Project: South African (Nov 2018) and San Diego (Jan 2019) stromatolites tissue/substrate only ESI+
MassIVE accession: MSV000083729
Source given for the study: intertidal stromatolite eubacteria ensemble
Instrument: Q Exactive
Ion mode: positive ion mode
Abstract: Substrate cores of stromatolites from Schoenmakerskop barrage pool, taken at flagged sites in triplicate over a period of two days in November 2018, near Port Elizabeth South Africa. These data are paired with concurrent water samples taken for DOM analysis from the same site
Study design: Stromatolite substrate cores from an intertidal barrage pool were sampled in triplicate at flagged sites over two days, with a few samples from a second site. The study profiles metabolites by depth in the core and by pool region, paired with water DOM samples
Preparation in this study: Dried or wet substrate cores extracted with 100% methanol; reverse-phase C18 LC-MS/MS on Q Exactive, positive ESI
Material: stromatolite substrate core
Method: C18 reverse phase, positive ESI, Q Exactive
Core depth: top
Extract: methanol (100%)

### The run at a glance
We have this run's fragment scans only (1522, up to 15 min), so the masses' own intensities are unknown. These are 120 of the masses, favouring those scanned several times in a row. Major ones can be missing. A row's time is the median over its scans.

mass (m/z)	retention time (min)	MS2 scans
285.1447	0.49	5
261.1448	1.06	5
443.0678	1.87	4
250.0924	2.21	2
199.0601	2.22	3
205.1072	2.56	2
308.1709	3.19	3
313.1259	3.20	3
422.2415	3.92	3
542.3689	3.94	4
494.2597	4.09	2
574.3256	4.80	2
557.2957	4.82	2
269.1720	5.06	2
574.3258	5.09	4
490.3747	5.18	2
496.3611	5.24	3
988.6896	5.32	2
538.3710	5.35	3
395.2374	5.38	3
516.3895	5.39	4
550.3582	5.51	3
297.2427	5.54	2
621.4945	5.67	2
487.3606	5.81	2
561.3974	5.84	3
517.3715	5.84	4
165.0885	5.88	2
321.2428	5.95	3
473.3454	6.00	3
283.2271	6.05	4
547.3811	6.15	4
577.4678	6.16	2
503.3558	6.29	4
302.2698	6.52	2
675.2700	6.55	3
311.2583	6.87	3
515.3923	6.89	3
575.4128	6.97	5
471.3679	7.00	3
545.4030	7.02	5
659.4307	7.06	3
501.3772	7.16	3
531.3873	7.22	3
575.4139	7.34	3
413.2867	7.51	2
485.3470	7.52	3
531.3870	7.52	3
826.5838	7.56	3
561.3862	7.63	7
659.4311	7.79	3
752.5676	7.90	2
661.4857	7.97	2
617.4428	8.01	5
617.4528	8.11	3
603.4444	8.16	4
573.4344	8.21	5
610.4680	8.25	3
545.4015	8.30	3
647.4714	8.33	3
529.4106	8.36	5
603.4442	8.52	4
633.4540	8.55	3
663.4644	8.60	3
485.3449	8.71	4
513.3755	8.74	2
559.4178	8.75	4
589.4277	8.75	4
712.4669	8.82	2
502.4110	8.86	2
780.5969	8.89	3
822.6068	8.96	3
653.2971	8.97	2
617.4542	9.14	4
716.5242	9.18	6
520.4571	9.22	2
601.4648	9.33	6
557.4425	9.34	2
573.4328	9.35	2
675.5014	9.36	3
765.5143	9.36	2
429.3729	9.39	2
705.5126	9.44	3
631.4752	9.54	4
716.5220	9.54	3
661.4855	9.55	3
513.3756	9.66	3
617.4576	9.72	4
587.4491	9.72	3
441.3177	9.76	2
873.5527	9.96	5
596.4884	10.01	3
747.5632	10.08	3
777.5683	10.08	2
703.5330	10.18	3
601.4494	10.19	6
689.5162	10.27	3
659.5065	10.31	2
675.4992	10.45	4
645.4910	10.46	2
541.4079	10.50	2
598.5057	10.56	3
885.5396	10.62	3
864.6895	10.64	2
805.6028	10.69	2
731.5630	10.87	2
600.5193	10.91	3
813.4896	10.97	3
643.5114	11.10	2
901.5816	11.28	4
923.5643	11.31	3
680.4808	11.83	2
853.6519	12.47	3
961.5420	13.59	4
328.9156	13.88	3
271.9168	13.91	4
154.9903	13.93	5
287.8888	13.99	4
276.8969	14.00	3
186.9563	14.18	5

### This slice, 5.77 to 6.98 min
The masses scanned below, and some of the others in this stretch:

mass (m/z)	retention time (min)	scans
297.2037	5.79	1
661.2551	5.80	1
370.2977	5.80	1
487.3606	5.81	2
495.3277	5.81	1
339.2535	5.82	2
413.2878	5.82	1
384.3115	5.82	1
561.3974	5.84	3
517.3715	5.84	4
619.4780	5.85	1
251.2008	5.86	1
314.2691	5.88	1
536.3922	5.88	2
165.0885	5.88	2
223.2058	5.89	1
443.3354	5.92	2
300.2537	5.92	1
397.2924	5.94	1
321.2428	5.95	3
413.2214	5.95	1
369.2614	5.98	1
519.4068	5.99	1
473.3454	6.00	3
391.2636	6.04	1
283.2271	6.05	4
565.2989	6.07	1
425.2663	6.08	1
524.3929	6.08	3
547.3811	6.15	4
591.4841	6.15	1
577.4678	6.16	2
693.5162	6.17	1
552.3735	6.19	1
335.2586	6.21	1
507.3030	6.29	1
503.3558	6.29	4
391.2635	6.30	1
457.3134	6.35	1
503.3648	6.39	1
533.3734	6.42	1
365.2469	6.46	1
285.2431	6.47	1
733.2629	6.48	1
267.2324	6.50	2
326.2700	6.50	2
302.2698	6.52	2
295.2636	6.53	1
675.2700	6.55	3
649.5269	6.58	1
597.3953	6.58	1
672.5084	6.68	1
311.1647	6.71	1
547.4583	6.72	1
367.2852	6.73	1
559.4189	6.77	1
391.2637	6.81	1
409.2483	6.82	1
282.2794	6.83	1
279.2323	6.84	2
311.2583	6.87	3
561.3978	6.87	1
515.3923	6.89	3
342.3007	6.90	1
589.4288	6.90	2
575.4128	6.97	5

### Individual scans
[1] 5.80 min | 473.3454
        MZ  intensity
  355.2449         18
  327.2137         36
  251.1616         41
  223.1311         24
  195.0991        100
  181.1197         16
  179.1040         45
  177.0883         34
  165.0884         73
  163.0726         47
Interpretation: Best ion formula, uncertain: C24H50NaO7+. Estimated probability 0.79. Class: Organooxygen compounds. This ion alone may not settle the call.
Peaks: 355.2449 = C18H36NaO5+; 327.2137 = C16H32NaO5+; 181.1197 = C9H18NaO2+

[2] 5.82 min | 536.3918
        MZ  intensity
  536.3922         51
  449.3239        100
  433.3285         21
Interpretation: Best ion formula, uncertain: C29H55NNaO6+. This scan alone may not settle the call. Estimated probability 0.75.
Peaks: 536.3922 = precursor; 449.3239 = C25H46NaO5+ (C4H9NO lost); 433.3285 = C25H46NaO4+

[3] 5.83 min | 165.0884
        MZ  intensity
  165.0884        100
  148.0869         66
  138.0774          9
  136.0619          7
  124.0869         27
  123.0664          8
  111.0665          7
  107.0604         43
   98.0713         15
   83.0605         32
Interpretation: Best ion formula, uncertain: C6H9N6+.

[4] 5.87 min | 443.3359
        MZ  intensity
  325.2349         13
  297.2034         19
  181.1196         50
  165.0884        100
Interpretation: Best ion formula, uncertain: C23H48NaO6+. This ion alone may not settle the call. Estimated probability 0.54.
Peaks: 325.2349 = C17H34NaO4+; 297.2034 = C15H30NaO4+; 181.1196 = C9H18NaO2+

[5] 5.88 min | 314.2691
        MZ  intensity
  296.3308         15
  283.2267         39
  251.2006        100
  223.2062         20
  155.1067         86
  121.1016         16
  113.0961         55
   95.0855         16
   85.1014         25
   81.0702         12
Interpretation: Tentatively the lipid FA 16:2;O ethyl ester (C18H32O3, [M+NH4]+). Estimated probability 0.57.
Peaks: 283.2267 = C17H31O3+ (CH5N lost); 251.2006 = C16H27O2+; 223.2062 = C15H27O+ (C3H9NO2 lost); 155.1067 = C9H15O2+; 121.1016 = C9H13+; 113.0961 = C7H13O+; 95.0855 = C7H11+; 85.1014 = C6H13+; 81.0702 = C6H9+

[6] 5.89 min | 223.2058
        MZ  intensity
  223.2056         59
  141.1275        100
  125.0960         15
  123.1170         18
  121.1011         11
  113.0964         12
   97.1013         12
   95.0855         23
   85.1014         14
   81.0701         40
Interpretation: Composition C15H27O+; not identified further. Estimated probability 1.00.
Peaks: 223.2056 = precursor; 141.1275 = C9H17O+ (C6H10 lost); 125.0960 = C8H13O+ (C7H14 lost); 123.1170 = C9H15+; 121.1011 = C9H13+; 113.0964 = C7H13O+; 97.1013 = C7H13+; 95.0855 = C7H11+; 85.1014 = C6H13+; 81.0701 = C6H9+

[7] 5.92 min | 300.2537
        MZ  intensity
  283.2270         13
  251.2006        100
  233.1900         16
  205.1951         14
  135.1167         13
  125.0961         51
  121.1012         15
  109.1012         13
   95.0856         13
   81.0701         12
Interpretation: Composition C17H34NO3+; not identified further. Estimated probability 1.00.
Peaks: 283.2270 = C17H31O3+ (NH3 lost); 251.2006 = C16H27O2+; 233.1900 = C16H25O+; 205.1951 = C15H25+; 135.1167 = C10H15+; 125.0961 = C8H13O+; 121.1012 = C9H13+; 109.1012 = C8H13+; 95.0856 = C7H11+; 81.0701 = C6H9+

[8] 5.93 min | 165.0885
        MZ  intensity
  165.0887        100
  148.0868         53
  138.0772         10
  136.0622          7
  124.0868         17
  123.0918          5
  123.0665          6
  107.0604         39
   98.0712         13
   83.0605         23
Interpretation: Best ion formula, uncertain: C6H9N6+.

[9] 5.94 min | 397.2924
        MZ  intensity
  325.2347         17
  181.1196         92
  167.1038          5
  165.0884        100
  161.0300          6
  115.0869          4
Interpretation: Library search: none. No formula scored well.

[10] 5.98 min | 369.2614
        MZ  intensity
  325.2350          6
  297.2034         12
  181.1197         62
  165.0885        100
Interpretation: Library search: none. Tentative formulas, best first: C19H38NaO5+ 0.10.

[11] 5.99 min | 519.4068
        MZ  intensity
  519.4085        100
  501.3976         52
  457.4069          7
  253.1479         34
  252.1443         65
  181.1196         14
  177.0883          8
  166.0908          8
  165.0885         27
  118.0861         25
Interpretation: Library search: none. No formula scored well. Losses from the precursor: H2O to 501.3976. Small ions: 118.0861 C5H12NO2+.

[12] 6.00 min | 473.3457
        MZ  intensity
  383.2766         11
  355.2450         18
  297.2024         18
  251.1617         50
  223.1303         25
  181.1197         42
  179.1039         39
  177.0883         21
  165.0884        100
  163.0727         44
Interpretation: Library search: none. Tentative formulas, best first: C24H50NaO7+ 0.12.

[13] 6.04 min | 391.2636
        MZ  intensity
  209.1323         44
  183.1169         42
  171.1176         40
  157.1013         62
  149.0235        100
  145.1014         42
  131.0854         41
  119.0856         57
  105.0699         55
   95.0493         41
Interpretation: Precursor ion composition C24H36FO3+; no structure assigned.
Peaks: 209.1323 = C16H17+; 183.1169 = C14H15+; 157.1013 = C12H13+; 149.0235 = C8H5O3+; 131.0854 = C10H11+; 119.0856 = C9H11+; 105.0699 = C8H9+; 95.0493 = C6H7O+

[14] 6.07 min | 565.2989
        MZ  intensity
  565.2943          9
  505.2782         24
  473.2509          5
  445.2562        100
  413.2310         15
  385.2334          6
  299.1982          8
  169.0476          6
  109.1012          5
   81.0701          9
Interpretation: Best ion formula, uncertain: C28H46NaO10+. Estimated probability 0.61.
Peaks: 565.2943 = precursor; 505.2782 = C26H42NaO8+ (C2H4O2 lost); 473.2509 = C25H38NaO7+ (C3H8O3 lost); 445.2562 = C24H38NaO6+; 385.2334 = C22H34NaO4+; 299.1982 = C18H28NaO2+; 169.0476 = C6H10NaO4+; 109.1012 = C8H13+; 81.0701 = C6H9+

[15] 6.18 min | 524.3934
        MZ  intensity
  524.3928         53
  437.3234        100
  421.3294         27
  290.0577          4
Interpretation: Best ion formula, uncertain: C28H55NNaO6+. This scan alone may not settle the call. Estimated probability 0.79.
Peaks: 524.3928 = precursor; 437.3234 = C24H46NaO5+ (C4H9NO lost)

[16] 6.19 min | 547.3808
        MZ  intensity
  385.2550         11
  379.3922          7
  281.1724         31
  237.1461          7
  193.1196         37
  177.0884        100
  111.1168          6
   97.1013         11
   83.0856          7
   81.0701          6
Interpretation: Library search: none. No formula scored well. Small ions: 111.1168 C8H15+, 97.1013 C7H13+, 83.0856 C6H11+, 81.0701 C6H9+.

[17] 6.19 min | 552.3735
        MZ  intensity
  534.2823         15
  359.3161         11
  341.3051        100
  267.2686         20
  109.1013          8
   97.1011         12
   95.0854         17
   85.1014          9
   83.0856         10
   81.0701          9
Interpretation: Ion C27H54NO10+, likely [M+NH4]+ of C27H50O10; structure open. Estimated probability 0.99. Class: Fatty Acyls.
Peaks: 359.3161 = C21H43O4+; 341.3051 = C21H41O3+; 267.2686 = C18H35O+; 109.1013 = C8H13+; 97.1011 = C7H13+; 95.0854 = C7H11+; 85.1014 = C6H13+; 83.0856 = C6H11+; 81.0701 = C6H9+
Structure candidates for C27H50O10 [M+NH4]+, most likely first: CCCCCCCCCCCCCCCCCC(=O)OCC(O)COC1OC(C(=O)O)C(O)C(O)C1O (in silico): 0.15; CCCCCCCCCCCCCCCCCC(=O)OCC(CO)OC1OC(C(=O)O)C(O)C(O)C1O: 0.09; not listed: 0.76

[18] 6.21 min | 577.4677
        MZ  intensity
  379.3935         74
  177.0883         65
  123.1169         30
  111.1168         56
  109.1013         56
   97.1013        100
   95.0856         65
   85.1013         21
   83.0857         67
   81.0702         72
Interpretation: [M+H]+ of C32H64O8; probably CC(O)CCCCCCCCCCCCCCCCCCCCCC(O)CCOC1OC(CO)C(O)C(O)C1O or a near isomer. Estimated probability 0.76. Class: Fatty Acyls.
Peaks: 379.3935 = C26H51O+; 123.1169 = C9H15+; 111.1168 = C8H15+; 109.1013 = C8H13+; 97.1013 = C7H13+; 95.0856 = C7H11+; 85.1013 = C6H13+; 83.0857 = C6H11+; 81.0702 = C6H9+

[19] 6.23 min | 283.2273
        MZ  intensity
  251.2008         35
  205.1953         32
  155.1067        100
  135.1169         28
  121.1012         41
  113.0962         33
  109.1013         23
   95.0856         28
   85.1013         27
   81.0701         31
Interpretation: Tentatively the lipid FA 16:2;O methyl ester (C17H30O3, [M+H]+). Estimated probability 0.81.
Peaks: 251.2008 = C16H27O2+ (CH4O lost); 205.1953 = C15H25+ (C2H6O3 lost); 155.1067 = C9H15O2+; 135.1169 = C10H15+; 121.1012 = C9H13+; 113.0962 = C7H13O+; 109.1013 = C8H13+; 95.0856 = C7H11+; 85.1013 = C6H13+; 81.0701 = C6H9+

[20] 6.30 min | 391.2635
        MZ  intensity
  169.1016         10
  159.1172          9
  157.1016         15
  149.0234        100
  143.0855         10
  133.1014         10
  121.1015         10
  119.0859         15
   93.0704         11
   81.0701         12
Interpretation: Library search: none. Tentative formulas, best first: C19H39N2O4S+ 0.34. Small ions: 169.1016 C13H13+, 159.1172 C12H15+, 157.1016 C12H13+, 143.0855 C11H11+, 133.1014 C10H13+, 121.1015 C9H13+, 119.0859 C9H11+, 93.0704 C7H9+, 81.0701 C6H9+.

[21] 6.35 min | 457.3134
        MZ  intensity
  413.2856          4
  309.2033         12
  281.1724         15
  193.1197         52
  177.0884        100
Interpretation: Best ion formula, uncertain: C23H46NaO7+. This ion alone may not settle the call. Estimated probability 0.59.
Peaks: 413.2856 = C21H42NaO6+ (C2H4O lost); 309.2033 = C16H30NaO4+; 281.1724 = C14H26NaO4+; 193.1197 = C10H18NaO2+

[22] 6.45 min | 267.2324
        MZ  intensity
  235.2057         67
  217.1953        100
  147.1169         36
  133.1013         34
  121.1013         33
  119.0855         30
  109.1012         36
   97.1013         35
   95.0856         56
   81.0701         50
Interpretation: Tentatively the lipid FA 16:1;O methyl ester (C17H32O3, [M+H-H2O]+). Estimated probability 0.54.
Peaks: 235.2057 = C16H27O+ (CH4O lost); 217.1953 = C16H25+; 133.1013 = C10H13+; 121.1013 = C9H13+; 119.0855 = C9H11+; 109.1012 = C8H13+; 97.1013 = C7H13+; 95.0856 = C7H11+; 81.0701 = C6H9+

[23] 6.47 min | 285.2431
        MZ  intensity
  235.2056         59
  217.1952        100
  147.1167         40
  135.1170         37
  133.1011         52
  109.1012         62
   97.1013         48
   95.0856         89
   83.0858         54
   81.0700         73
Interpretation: Appears at about the same time as scan 22, and the two masses fit one molecule, C17H32O3, as [M+H-H2O]+ there and [M+H]+ here. That would make the ion C17H33O3+.
Peaks: 235.2056 = C16H27O+; 217.1952 = C16H25+; 147.1167 = C11H15+; 135.1170 = C10H15+; 133.1011 = C10H13+; 109.1012 = C8H13+; 97.1013 = C7H13+; 95.0856 = C7H11+; 83.0858 = C6H11+; 81.0700 = C6H9+

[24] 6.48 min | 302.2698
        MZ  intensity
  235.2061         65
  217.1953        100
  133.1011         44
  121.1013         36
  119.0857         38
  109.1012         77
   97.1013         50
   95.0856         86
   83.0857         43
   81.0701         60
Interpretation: Elutes with scan 22, and together they fit one molecule, C17H32O3, as [M+H-H2O]+ there and [M+NH4]+ here. So this ion is probably C17H36NO3+.
Peaks: 235.2061 = C16H27O+; 217.1953 = C16H25+; 133.1011 = C10H13+; 121.1013 = C9H13+; 119.0857 = C9H11+; 109.1012 = C8H13+; 97.1013 = C7H13+; 95.0856 = C7H11+; 83.0857 = C6H11+; 81.0701 = C6H9+

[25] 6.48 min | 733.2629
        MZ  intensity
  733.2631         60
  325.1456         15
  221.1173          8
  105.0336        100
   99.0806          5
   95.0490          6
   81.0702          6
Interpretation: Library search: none. Tentative formulas, best first: C26H45N4O20+ 0.68. If right, neutral C26H44N4O20, [M+H]+. If C26H45N4O20+: assigned product ions: 325.1456 C21H17N4+, 221.1173 C13H17O3+, 105.0336 C7H5O+, 99.0806 C6H11O+, 95.0490 C6H7O+, 81.0702 C6H9+.

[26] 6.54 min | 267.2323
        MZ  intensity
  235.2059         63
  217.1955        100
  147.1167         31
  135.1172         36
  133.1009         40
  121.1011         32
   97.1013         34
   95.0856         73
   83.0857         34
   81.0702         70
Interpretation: Tentatively the lipid FA 16:1;O methyl ester (C17H32O3, [M+H-H2O]+). Estimated probability 0.54.
Peaks: 235.2059 = C16H27O+ (CH4O lost); 217.1955 = C16H25+; 135.1172 = C10H15+; 133.1009 = C10H13+; 121.1011 = C9H13+; 97.1013 = C7H13+; 95.0856 = C7H11+; 83.0857 = C6H11+; 81.0702 = C6H9+

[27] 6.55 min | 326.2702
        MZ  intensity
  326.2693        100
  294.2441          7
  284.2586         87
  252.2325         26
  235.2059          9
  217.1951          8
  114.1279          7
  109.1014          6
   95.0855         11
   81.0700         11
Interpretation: Composition C19H36NO3+; not identified further. Estimated probability 0.98.
Peaks: 326.2693 = precursor; 294.2441 = C18H32NO2+ (CH4O lost); 284.2586 = C17H34NO2+ (C2H2O lost); 252.2325 = C16H30NO+ (C3H6O2 lost); 235.2059 = C16H27O+ (C3H9NO2 lost); 217.1951 = C16H25+; 114.1279 = C7H16N+; 109.1014 = C8H13+; 95.0855 = C7H11+; 81.0700 = C6H9+

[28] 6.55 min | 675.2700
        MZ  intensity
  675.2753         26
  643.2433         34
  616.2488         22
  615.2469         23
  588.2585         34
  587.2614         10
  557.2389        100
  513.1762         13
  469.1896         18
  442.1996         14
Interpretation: Best ion formula, uncertain: C35H39N4O10+. Estimated probability 0.51.
Peaks: 643.2433 = C34H35N4O9+ (CH4O lost); 615.2469 = C33H35N4O8+ (C2H4O2 lost)

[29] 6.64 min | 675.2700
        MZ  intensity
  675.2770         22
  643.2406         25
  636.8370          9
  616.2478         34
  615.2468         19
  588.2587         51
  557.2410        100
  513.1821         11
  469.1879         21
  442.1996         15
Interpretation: Best ion formula, uncertain: C35H39N4O10+. Estimated probability 0.51.
Peaks: 643.2406 = C34H35N4O9+ (CH4O lost); 615.2468 = C33H35N4O8+ (C2H4O2 lost); 588.2587 = C34H38NO8+ (CHN3O2 lost); 513.1821 = C33H25N2O4+

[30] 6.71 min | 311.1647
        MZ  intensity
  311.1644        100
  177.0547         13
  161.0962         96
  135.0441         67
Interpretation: [M+H]+ of Avobenzone (C20H22O3); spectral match. c1cc(C(=O)CC(=O)c2ccc(C(C)(C)C)cc2)ccc1OC Stereochemistry is not determined.
Peaks: 311.1644 = precursor; 177.0547 = C10H9O3+ (*C(=O)CC(=O)c1ccc(OC)cc1); 161.0962 = C11H13O+ (*C(=O)c1ccc(C(C)(C)C)cc1); 135.0441 = C8H7O2+ methylenedioxybenzyl or methoxybenzoyl

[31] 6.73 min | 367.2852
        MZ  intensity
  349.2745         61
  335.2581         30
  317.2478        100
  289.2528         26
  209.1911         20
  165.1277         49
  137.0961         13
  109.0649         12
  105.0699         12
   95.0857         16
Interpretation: Composition C22H39O4+; not identified further. Estimated probability 0.99.
Peaks: 349.2745 = C22H37O3+ (H2O lost); 335.2581 = C21H35O3+ (CH4O lost); 317.2478 = C21H33O2+; 289.2528 = C20H33O+ (C2H6O3 lost); 209.1911 = C14H25O+; 165.1277 = C11H17O+; 137.0961 = C9H13O+; 109.0649 = C7H9O+; 105.0699 = C8H9+; 95.0857 = C7H11+

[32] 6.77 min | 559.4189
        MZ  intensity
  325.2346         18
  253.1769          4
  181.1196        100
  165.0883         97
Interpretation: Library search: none. Tentative formulas, best first: C29H60NaO8+ 0.50.

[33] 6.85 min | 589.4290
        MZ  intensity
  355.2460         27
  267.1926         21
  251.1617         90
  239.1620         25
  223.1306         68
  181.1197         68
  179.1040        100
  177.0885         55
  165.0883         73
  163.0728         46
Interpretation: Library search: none. No formula scored well.

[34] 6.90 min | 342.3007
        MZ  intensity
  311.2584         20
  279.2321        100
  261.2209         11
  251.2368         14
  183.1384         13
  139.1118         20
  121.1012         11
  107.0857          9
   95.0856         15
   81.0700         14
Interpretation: Composition C20H40NO3+; not identified further. Estimated probability 0.97.
Peaks: 311.2584 = C19H35O3+ (CH5N lost); 279.2321 = C18H31O2+; 261.2209 = C18H29O+; 251.2368 = C17H31O+ (C3H9NO2 lost); 183.1384 = C11H19O2+; 139.1118 = C9H15O+; 121.1012 = C9H13+; 107.0857 = C8H11+; 95.0856 = C7H11+; 81.0700 = C6H9+

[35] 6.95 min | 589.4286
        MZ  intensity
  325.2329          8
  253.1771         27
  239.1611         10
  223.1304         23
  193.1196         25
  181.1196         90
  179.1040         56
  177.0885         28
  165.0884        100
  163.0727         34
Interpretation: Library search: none. No formula scored well.

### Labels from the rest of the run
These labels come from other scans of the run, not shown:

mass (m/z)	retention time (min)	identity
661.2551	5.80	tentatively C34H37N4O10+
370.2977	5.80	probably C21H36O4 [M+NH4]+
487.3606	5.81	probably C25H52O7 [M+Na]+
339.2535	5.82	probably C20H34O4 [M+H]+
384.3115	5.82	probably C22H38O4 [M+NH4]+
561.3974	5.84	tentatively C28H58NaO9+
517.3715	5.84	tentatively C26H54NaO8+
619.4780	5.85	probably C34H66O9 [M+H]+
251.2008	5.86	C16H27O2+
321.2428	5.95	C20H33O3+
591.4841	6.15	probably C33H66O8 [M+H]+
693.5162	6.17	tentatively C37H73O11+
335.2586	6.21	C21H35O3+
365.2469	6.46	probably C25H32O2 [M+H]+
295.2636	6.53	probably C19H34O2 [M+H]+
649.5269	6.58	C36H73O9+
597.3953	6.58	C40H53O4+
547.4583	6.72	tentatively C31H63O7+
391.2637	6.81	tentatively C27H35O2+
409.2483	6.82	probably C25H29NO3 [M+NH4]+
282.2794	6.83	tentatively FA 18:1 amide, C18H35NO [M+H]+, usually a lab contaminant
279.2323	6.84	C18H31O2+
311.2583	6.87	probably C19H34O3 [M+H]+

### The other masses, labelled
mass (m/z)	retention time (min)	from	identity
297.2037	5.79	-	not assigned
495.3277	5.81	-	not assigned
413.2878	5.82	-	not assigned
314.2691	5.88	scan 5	tentatively FA 16:2;O ethyl ester, C18H32O3 [M+NH4]+
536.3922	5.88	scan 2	tentatively C29H55NNaO6+
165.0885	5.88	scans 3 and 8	tentatively C6H9N6+
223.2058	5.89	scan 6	C15H27O+
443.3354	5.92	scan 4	tentatively C23H48NaO6+
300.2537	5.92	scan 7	C17H34NO3+
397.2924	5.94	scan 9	not assigned
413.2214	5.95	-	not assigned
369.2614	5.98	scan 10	not assigned
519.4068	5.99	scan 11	not assigned
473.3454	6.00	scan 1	tentatively C24H50NaO7+
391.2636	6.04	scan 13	C24H36FO3+
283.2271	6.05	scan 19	tentatively FA 16:2;O methyl ester, C17H30O3 [M+H]+
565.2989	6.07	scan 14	tentatively C28H46NaO10+
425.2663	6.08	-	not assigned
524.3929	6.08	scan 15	tentatively C28H55NNaO6+
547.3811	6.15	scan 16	not assigned
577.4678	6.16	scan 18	likely CC(O)CCCCCCCCCCCCCCCCCCCCCC(O)CCOC1OC(CO)C(O)C(O)C1O or an isomer, C32H64O8 [M+H]+
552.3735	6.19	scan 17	probably C27H50O10 [M+NH4]+
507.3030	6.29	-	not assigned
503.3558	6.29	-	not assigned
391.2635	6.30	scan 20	not assigned
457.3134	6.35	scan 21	tentatively C23H46NaO7+
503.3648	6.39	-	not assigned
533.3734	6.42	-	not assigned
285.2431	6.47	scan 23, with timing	probably [M+H]+ of the molecule that gives 267.2324 (tentatively FA 16:1;O methyl ester)
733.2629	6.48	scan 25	not assigned
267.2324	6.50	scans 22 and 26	tentatively FA 16:1;O methyl ester, C17H32O3 [M+H-H2O]+
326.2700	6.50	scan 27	C19H36NO3+
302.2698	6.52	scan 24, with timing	probably [M+NH4]+ of the molecule that gives 267.2324 (tentatively FA 16:1;O methyl ester)
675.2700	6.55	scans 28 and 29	tentatively C35H39N4O10+
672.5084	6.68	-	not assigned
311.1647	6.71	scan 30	putatively Avobenzone, C20H22O3 [M+H]+
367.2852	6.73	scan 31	C22H39O4+
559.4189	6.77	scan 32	not assigned
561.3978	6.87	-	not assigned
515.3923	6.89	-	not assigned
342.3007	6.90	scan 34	C20H40NO3+
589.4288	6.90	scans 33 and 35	not assigned
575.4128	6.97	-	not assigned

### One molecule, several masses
- At 6.50 min, 3 masses probably come from one molecule, tentatively FA 16:1;O methyl ester (C17H32O3): 267.2324 [M+H-H2O]+, 285.2431 [M+H]+ and 302.2698 [M+NH4]+.